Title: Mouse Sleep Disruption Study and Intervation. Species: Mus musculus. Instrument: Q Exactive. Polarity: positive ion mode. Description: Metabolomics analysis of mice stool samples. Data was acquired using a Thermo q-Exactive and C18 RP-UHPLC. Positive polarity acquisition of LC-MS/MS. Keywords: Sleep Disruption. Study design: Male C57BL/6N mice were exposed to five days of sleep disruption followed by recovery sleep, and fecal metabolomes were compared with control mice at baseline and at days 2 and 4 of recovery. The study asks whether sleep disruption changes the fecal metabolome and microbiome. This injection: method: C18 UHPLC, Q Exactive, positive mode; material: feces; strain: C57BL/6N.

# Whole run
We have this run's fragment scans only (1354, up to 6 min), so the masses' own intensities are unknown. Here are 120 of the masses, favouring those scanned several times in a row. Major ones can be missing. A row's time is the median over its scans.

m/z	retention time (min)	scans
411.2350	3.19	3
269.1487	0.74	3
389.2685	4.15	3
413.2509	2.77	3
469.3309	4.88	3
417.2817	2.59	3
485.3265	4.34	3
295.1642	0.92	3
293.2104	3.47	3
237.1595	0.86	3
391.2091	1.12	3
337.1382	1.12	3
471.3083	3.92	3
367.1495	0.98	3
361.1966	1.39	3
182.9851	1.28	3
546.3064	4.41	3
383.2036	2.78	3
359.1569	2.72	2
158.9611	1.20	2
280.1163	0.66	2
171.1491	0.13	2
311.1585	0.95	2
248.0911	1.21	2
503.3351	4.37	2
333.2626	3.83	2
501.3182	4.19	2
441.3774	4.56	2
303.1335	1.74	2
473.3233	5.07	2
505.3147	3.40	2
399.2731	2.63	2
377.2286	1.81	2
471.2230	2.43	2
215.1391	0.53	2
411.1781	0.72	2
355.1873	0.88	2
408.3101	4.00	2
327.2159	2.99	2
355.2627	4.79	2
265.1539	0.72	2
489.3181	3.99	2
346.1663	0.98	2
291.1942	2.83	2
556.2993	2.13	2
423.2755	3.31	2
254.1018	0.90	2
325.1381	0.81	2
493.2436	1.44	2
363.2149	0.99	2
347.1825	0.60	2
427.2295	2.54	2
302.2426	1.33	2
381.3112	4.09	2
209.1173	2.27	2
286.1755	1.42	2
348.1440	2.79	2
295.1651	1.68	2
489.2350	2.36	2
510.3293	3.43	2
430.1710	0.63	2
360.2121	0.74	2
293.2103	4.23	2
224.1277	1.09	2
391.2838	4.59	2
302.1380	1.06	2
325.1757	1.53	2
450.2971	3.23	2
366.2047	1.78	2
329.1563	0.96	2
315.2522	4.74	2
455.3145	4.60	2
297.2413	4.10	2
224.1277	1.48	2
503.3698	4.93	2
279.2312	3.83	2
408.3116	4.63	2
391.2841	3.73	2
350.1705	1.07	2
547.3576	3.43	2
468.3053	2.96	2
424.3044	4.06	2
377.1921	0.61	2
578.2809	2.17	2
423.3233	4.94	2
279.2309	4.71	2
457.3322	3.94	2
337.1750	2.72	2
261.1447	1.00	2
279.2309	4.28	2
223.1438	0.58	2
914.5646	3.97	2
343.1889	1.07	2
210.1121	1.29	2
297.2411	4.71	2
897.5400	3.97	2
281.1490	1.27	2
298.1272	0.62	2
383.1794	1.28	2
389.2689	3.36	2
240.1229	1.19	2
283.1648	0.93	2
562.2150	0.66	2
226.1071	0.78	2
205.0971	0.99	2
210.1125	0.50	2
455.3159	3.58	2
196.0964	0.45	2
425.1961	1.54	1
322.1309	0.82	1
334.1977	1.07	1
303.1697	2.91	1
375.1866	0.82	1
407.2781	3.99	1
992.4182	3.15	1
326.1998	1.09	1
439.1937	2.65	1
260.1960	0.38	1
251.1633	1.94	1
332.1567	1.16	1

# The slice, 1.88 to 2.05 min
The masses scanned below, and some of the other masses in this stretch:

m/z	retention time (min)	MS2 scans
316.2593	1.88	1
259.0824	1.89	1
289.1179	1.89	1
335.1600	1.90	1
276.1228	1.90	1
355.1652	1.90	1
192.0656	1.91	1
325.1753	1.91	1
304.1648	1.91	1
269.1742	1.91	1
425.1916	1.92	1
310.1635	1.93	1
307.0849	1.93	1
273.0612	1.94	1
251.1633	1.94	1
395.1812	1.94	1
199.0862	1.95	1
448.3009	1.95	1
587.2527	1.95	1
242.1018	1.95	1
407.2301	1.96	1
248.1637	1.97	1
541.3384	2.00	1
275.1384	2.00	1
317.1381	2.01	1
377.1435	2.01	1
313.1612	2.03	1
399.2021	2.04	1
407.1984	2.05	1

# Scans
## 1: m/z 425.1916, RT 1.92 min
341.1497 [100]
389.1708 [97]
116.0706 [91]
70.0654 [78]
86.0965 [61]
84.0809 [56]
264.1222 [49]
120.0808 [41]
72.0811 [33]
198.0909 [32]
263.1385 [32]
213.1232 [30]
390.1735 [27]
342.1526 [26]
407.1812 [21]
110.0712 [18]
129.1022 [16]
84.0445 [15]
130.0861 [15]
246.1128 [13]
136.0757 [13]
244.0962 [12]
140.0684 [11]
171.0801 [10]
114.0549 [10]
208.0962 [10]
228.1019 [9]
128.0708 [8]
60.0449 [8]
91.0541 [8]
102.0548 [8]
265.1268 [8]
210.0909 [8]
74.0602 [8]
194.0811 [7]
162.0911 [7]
Ion C20H29N2O8+, likely [M+H]+ of C20H28N2O8; structure open. Estimated probability 0.93. Likely class: Carboxylic acids and derivatives.
Chance of each structure for C20H28N2O8 [M+H]+:
- O=C(CNC(Cc1ccccc1)C(=O)N1CCCC1C(=O)O)C(O)C(O)C(O)CO (in silico) (0.13)
- O=C(O)C1CCCN1C(=O)C(Cc1ccccc1)NCC1(O)OC(CO)C(O)C1O (in silico) (0.04)
- other (0.83)
Fragment ions:
- 60.0449 = C2H6NO+
- 70.0654 = C4H8N+
- 72.0811 = C4H10N+
- 74.0602 = C3H8NO+
- 84.0445 = C4H6NO+
- 84.0809 = C5H10N+
- 86.0965 = C5H12N+
- 91.0541 = C7H7+
- 102.0548 = C4H8NO2+
- 114.0549 = C5H8NO2+
- 116.0706 = C5H10NO2+
- 120.0808 = C8H10N+
- 128.0708 = C6H10NO2+
- 129.1022 = C6H13N2O+
- 136.0757 = C8H10NO+
- 162.0911 = C10H12NO+
- 171.0801 = C12H11O+
- 194.0811 = C10H12NO3+
- 198.0909 = C13H12NO+
- 208.0962 = C11H14NO3+
- 210.0909 = C14H12NO+
- 213.1232 = C10H17N2O3+
- 228.1019 = C14H14NO2+
- 244.0962 = C14H14NO3+
- 246.1128 = C14H16NO3+
- 263.1385 = C14H19N2O3+
- 264.1222 = C14H18NO4+
- 341.1497 = C19H21N2O4+
- 389.1708 = C20H25N2O6+ (2 H2O lost)
- 407.1812 = C20H27N2O7+ (H2O lost)

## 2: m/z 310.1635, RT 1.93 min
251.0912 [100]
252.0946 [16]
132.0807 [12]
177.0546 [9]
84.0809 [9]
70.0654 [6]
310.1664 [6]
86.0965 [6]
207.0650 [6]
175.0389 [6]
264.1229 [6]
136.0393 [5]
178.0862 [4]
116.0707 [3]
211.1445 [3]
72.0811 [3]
Tentatively Sinapine, COc1cc(C=CC(=O)OCC[N+](C)(C)C)cc(OC)c1O (C16H24NO5, [M]+). Estimated probability 0.64. Likely class: Cinnamic acids and derivatives.
Chance of each structure for C16H24NO5 [M]+:
- Sinapine, COc1cc(C=CC(=O)OCC[N+](C)(C)C)cc(OC)c1O (0.64)
- COc1cc(C=CC(=O)OCC[N+](C)(C)C)c(OC)cc1O (0.05)
- other (0.31)
Fragment ions:
- 70.0654 = C4H8N+
- 84.0809 = C5H10N+
- 86.0965 = C5H12N+
- 132.0807 = C9H10N+
- 136.0393 = C7H6NO2+
- 177.0546 = C10H9O3+
- 178.0862 = C10H12NO2+
- 207.0650 = C11H11O4+
- 251.0912 = C13H15O5+ (C3H9N lost)
- 264.1229 = C14H18NO4+ (C2H6O lost)
- 310.1664 = C16H24NO5+ precursor

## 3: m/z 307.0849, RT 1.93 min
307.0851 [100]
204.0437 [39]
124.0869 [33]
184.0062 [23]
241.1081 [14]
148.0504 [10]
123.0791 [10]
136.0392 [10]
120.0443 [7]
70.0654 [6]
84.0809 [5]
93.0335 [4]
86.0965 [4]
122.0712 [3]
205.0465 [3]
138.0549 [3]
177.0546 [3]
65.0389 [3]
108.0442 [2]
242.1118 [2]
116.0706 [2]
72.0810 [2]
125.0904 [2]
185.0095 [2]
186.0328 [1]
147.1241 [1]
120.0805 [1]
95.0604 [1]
[M+H]+ of C13H14N4O3S, probably Cc1cc(C)nc(NS(=O)(=O)c2ccc(NC=O)cc2)n1. Estimated probability 0.72. Likely class: Benzene and substituted derivatives.
Chance of each structure for C13H14N4O3S [M+H]+:
- Cc1cc(C)nc(NS(=O)(=O)c2ccc(NC=O)cc2)n1 (0.72)
- other (0.28)
Fragment ions:
- 65.0389 = C5H5+
- 70.0654 = C4H8N+
- 72.0810 = C4H10N+
- 84.0809 = C5H10N+
- 93.0335 = C6H5O+
- 108.0442 = C6H6NO+
- 116.0706 = C5H10NO2+
- 120.0443 = C7H6NO+ from *c1ccc(NC=O)cc1
- 122.0712 = C6H8N3+ from *Nc1nc(C)cc(C)n1
- 123.0791 = C6H9N3+•
- 124.0869 = C6H10N3+ from *Nc1nc(C)cc(C)n1
- 136.0392 = C7H6NO2+
- 138.0549 = C7H8NO2+
- 148.0504 = C7H6N3O+
- 177.0546 = C10H9O3+
- 184.0062 = C7H6NO3S+ from *S(=O)(=O)c1ccc(NC=O)cc1
- 204.0437 = C6H10N3O3S+
- 241.1081 = C13H13N4O+ (H2O2S lost)
- 307.0851 = C13H15N4O3S+ precursor

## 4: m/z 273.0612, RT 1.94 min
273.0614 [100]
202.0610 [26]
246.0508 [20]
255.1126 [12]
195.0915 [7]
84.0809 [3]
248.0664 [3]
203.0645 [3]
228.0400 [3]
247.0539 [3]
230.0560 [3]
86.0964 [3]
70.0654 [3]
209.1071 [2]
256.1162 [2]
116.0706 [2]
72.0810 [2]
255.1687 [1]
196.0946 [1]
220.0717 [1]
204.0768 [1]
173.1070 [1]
Ion C12H9N4O4+, likely [M+H]+ of C12H8N4O4; structure open. Estimated probability 0.82. Likely class: Pteridines and derivatives. A better scan would help confirm this.
Chance of each structure for C12H8N4O4 [M+H]+:
- 5-methyl-[1,3]benzodioxolo[5,6-g]pteridine-7,9-dione, Cn1c2nc(=O)[nH]c(=O)c-2nc2cc3c(cc21)OCO3 (0.09)
- 7-methyl-2,4-dioxo-1H-benzo[g]pteridine-8-carboxylic acid, Cc1cc2nc3c(=O)[nH]c(=O)[nH]c3nc2cc1C(=O)O (0.06)
- 8-methyl-2,4-dioxo-1H-benzo[g]pteridine-7-carboxylic acid, Cc1cc2nc3[nH]c(=O)[nH]c(=O)c3nc2cc1C(=O)O (0.06)
- other (0.79)
Fragment ions:
- 202.0610 = C10H8N3O2+ (C2HNO2 lost)
- 228.0400 = C11H6N3O3+ (CH3NO lost)
- 230.0560 = C11H8N3O3+ (HNCO lost)
- 246.0508 = C11H8N3O4+ (HCN lost)
- 273.0614 = C12H9N4O4+ precursor

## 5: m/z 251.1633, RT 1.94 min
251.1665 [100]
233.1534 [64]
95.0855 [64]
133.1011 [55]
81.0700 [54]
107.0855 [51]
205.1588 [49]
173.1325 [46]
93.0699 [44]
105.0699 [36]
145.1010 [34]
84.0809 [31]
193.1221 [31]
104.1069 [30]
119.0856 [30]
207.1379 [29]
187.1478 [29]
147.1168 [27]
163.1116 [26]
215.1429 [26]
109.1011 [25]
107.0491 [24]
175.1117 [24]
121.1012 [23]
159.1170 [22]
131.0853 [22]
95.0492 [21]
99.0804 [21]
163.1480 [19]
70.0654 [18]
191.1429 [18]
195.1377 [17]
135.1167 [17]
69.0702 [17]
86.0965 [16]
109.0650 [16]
Mass differences fit H2O to 233.1534, 2 H2O to 215.1429, CH2O2 to 205.1588, CH2O2 + H2O to 187.1478. Small ions: 173.1325 C13H17+, 163.1480 C12H19+, 159.1170 C12H15+, 147.1168 C11H15+, 145.1010 C11H13+, 135.1167 C10H15+, 133.1011 C10H13+, 131.0853 C10H11+, 121.1012 C9H13+, 119.0856 C9H11+, 109.1011 C8H13+, 109.0650 C7H9O+, 107.0855 C8H11+, 105.0699 C8H9+, 104.1069 C5H14NO+, 95.0855 C7H11+, 93.0699 C7H9+, 86.0965 C5H12N+, 84.0809 C5H10N+, 81.0700 C6H9+, 70.0654 C4H8N+, 69.0702 C5H9+. Commonly read as 104.1069 (choline), 86.0965 (leucine or isoleucine immonium), 84.0809 (lysine or pipecolate immonium), though other structures fit.

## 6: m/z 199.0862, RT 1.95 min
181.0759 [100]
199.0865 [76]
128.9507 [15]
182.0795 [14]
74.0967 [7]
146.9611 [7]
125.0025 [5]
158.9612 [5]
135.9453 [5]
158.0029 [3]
Ion C12H11N2O+, likely [M+H]+ of C12H10N2O; structure open. Estimated probability 0.82.
Chance of each structure for C12H10N2O [M+H]+:
- OCc1nccc2c1[nH]c1ccccc12 (0.07)
- 9H-pyrido[3,4-b]indol-3-ylmethanol, OCc1cc2c(cn1)[nH]c1ccccc12 (0.04)
- other (0.89)
Fragment ions:
- 181.0759 = C12H9N2+ (H2O lost)
- 199.0865 = C12H11N2O+ precursor

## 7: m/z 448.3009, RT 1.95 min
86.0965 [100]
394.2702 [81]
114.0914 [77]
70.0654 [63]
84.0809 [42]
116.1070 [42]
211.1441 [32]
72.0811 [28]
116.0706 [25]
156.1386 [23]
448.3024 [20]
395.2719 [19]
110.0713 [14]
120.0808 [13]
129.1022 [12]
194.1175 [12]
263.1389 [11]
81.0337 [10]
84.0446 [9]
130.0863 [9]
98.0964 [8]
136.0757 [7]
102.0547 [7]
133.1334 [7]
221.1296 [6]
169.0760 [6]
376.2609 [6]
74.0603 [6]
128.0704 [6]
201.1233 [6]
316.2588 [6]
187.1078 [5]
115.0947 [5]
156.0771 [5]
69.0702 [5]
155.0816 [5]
Mass differences fit 3 H2O to 394.2702. Small ions: 156.1386 C9H18NO+, 133.1334 C6H17N2O+, 120.0808 C8H10N+, 116.0706 C5H10NO2+, 102.0547 C4H8NO2+, 98.0964 C6H12N+, 86.0965 C5H12N+, 84.0809 C5H10N+, 84.0446 C4H6NO+, 81.0337 C5H5O+, 74.0603 C3H8NO+, 72.0811 C4H10N+, 70.0654 C4H8N+. Commonly read as 86.0965 (leucine or isoleucine immonium), 84.0809 (lysine or pipecolate immonium), 70.0654 (proline immonium), though other structures fit.

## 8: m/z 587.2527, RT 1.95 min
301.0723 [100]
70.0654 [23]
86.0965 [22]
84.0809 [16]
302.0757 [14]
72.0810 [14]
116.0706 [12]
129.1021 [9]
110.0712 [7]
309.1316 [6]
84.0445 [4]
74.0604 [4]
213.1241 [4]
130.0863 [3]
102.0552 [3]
Small ions: 116.0706 C5H10NO2+, 86.0965 C5H12N+, 84.0809 C5H10N+, 72.0810 C4H10N+, 70.0654 C4H8N+. Commonly read as 86.0965 (leucine or isoleucine immonium), 84.0809 (lysine or pipecolate immonium), 70.0654 (proline immonium), though other structures fit.

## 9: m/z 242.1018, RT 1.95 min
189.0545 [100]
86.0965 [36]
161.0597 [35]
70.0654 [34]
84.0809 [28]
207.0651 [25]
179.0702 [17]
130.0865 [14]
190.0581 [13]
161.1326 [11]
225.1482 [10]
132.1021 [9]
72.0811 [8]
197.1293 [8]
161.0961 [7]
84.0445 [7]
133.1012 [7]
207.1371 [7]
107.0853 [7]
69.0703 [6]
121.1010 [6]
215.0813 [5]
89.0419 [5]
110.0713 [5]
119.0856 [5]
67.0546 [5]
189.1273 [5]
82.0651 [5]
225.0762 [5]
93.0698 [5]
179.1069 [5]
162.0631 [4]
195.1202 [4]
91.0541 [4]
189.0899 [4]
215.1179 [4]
Composition C11H16NO5+; not identified further. Estimated probability 1.00.
Fragment ions:
- 67.0546 = C5H7+
- 69.0703 = C5H9+
- 91.0541 = C7H7+
- 93.0698 = C7H9+
- 107.0853 = C8H11+
- 119.0856 = C9H11+
- 121.1010 = C9H13+
- 133.1012 = C10H13+
- 161.0597 = C10H9O2+
- 179.0702 = C10H11O3+ (CH5NO2 lost)
- 189.0545 = C11H9O3+ (2 H2O + NH3 lost)
- 207.0651 = C11H11O4+ (H2O + NH3 lost)
- 225.0762 = C11H13O5+ (NH3 lost)

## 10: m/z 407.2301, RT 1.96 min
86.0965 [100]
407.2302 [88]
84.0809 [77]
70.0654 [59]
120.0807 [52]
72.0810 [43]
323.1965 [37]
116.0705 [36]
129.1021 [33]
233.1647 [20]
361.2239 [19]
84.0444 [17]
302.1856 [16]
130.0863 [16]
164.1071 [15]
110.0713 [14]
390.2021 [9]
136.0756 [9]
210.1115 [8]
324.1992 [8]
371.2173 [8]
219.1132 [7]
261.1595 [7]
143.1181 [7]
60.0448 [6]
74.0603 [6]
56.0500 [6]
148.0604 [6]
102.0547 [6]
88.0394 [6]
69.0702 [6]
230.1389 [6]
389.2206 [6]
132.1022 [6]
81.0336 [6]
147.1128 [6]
Mass differences fit CH2O2 to 361.2239. Small ions: 164.1071 C10H14NO+, 143.1181 C7H15N2O+, 132.1022 C6H14NO2+, 120.0807 C8H10N+, 116.0705 C5H10NO2+, 102.0547 C4H8NO2+, 88.0394 C3H6NO2+, 86.0965 C5H12N+, 84.0809 C5H10N+, 84.0444 C4H6NO+, 81.0336 C5H5O+, 74.0603 C3H8NO+, 72.0810 C4H10N+, 70.0654 C4H8N+, 69.0702 C5H9+, 60.0448 C2H6NO+, 56.0500 C3H6N+. Commonly read as 120.0807 (phenylalanine immonium), 86.0965 (leucine or isoleucine immonium), 84.0809 (lysine or pipecolate immonium), though other structures fit. Ranked ion formulas (unconfirmed): C20H31N4O5+ 0.33.

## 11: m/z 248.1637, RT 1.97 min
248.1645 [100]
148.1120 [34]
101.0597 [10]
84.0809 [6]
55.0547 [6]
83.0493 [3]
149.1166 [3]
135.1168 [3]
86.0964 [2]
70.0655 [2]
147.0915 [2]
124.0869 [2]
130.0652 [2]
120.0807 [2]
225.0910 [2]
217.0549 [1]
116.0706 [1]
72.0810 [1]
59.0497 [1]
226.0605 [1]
Composition C15H22NO2+; not identified further. Estimated probability 1.00.
Fragment ions:
- 55.0547 = C4H7+
- 70.0655 = C4H8N+
- 83.0493 = C5H7O+
- 84.0809 = C5H10N+
- 86.0964 = C5H12N+
- 101.0597 = C5H9O2+
- 116.0706 = C5H10NO2+
- 120.0807 = C8H10N+
- 130.0652 = C9H8N+
- 135.1168 = C10H15+
- 148.1120 = C10H14N+
- 248.1645 = C15H22NO2+ precursor

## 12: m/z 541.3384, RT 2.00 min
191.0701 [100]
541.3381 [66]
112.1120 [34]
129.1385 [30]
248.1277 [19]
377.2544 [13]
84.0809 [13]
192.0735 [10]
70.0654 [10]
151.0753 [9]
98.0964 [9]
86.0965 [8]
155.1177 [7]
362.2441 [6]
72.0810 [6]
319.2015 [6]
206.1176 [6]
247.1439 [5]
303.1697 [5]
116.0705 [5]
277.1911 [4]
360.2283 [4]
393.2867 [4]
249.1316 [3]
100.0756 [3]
Ion C30H45N4O5+, likely [M+H]+ of C30H44N4O5; structure open. Estimated probability 0.90.
Fragment ions:
- 70.0654 = C4H8N+
- 72.0810 = C4H10N+
- 84.0809 = C5H10N+
- 86.0965 = C5H12N+
- 98.0964 = C6H12N+
- 112.1120 = C7H14N+
- 116.0705 = C5H10NO2+
- 129.1385 = C7H17N2+
- 151.0753 = C9H11O2+
- 155.1177 = C8H15N2O+
- 191.0701 = C11H11O3+
- 206.1176 = C12H16NO2+
- 247.1439 = C14H19N2O2+
- 248.1277 = C14H18NO3+
- 277.1911 = C16H25N2O2+
- 303.1697 = C17H23N2O3+
- 319.2015 = C18H27N2O3+
- 362.2441 = C20H32N3O3+
- 377.2544 = C20H33N4O3+
- 541.3381 = C30H45N4O5+ precursor

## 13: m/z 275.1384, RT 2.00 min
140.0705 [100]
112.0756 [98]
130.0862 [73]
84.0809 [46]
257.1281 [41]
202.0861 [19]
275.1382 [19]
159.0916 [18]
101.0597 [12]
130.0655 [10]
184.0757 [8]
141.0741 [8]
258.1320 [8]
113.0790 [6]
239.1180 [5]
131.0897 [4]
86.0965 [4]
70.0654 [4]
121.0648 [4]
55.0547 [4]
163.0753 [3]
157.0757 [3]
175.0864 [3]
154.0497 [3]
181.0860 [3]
Ion C15H19N2O3+, likely [M+H]+ of C15H18N2O3; structure open. Estimated probability 0.93.
Chance of each structure for C15H18N2O3 [M+H]+:
- O=C(O)CCCCNCC(=O)c1c[nH]c2ccccc12 (in silico) (0.10)
- other (0.90)
Fragment ions:
- 84.0809 = C5H10N+
- 86.0965 = C5H12N+
- 101.0597 = C5H9O2+
- 112.0756 = C6H10NO+
- 130.0655 = C9H8N+
- 140.0705 = C7H10NO2+
- 159.0916 = C10H11N2+
- 184.0757 = C12H10NO+ (C3H9NO2 lost)
- 202.0861 = C12H12NO2+ (C3H7NO lost)
- 239.1180 = C15H15N2O+ (2 H2O lost)
- 257.1281 = C15H17N2O2+ (H2O lost)
- 275.1382 = C15H19N2O3+ precursor

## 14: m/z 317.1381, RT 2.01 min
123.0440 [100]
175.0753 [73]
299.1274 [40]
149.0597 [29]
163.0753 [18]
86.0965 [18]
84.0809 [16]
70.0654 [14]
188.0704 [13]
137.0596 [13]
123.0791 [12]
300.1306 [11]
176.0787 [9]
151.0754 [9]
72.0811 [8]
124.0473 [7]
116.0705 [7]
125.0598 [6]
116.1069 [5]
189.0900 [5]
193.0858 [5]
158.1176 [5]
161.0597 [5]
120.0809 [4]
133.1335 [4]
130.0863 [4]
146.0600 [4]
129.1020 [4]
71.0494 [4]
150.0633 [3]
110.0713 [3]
Mass differences fit H2O to 299.1274. Small ions: 116.0705 C5H10NO2+, 86.0965 C5H12N+, 84.0809 C5H10N+, 72.0811 C4H10N+, 70.0654 C4H8N+. Commonly read as 86.0965 (leucine or isoleucine immonium), 84.0809 (lysine or pipecolate immonium), though other structures fit. Ranked ion formulas (unconfirmed): C12H22N4O4P+ 0.13.

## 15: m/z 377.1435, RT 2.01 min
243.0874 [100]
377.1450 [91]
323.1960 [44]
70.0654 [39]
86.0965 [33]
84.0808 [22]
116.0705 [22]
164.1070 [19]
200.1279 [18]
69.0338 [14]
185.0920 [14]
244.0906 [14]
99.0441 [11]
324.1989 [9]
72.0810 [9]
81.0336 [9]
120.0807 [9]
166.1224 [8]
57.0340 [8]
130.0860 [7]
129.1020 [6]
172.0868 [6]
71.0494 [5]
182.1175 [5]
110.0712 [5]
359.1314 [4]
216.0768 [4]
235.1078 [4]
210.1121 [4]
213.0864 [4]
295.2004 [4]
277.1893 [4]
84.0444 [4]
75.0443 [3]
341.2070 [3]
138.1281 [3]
[M+H]+ of C17H20N4O6, probably Riboflavin, Cc1cc2nc3c(=O)[nH]c(=O)nc-3n(CC(O)C(O)C(O)CO)c2cc1C. Estimated probability 0.81. Likely class: Pteridines and derivatives.
Chance of each structure for C17H20N4O6 [M+H]+:
- Riboflavin, Cc1cc2nc3c(=O)[nH]c(=O)nc-3n(CC(O)C(O)C(O)CO)c2cc1C (0.81)
- Cc1cc2nc3[nH]c(=O)n(CC(O)C(O)C(O)CO)c(=O)c3nc2cc1C (0.04)
- other (0.15)
Fragment ions:
- 57.0340 = C3H5O+
- 69.0338 = C4H5O+
- 70.0654 = C4H8N+
- 71.0494 = C4H7O+
- 72.0810 = C4H10N+
- 81.0336 = C5H5O+
- 84.0808 = C5H10N+
- 86.0965 = C5H12N+
- 99.0441 = C5H7O2+
- 110.0712 = C5H8N3+
- 116.0705 = C5H10NO2+
- 120.0807 = C8H10N+
- 129.1020 = C6H13N2O+
- 164.1070 = C10H14NO+
- 166.1224 = C10H16NO+
- 172.0868 = C10H10N3+
- 182.1175 = C10H16NO2+
- 185.0920 = C8H13N2O3+
- 210.1121 = C11H16NO3+
- 216.0768 = C11H10N3O2+
- 235.1078 = C12H15N2O3+
- 377.1450 = C17H21N4O6+ precursor

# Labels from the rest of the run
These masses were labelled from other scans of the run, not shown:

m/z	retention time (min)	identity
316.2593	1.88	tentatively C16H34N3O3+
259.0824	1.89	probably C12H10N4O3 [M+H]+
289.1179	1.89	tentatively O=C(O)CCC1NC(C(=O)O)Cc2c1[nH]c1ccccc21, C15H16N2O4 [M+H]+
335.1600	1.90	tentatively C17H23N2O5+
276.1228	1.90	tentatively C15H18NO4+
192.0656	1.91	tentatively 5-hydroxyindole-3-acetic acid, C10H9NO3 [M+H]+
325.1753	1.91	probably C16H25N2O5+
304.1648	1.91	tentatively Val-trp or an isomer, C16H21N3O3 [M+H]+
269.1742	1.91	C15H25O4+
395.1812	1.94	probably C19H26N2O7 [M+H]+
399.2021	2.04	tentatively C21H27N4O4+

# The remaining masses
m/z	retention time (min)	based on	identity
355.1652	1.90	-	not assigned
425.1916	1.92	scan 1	probably C20H28N2O8 [M+H]+
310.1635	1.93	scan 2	tentatively Sinapine, C16H24NO5 [M]+
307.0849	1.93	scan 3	likely Cc1cc(C)nc(NS(=O)(=O)c2ccc(NC=O)cc2)n1, C13H14N4O3S [M+H]+
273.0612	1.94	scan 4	probably C12H8N4O4 [M+H]+
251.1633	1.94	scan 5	not assigned
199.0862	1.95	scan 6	probably C12H10N2O [M+H]+
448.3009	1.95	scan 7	not assigned
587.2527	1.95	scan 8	not assigned
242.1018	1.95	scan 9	C11H16NO5+
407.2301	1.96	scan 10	not assigned
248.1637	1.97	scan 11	C15H22NO2+
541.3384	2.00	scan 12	probably C30H44N4O5 [M+H]+
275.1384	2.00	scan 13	probably C15H18N2O3 [M+H]+
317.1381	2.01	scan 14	not assigned
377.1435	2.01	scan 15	likely Riboflavin, C17H20N4O6 [M+H]+
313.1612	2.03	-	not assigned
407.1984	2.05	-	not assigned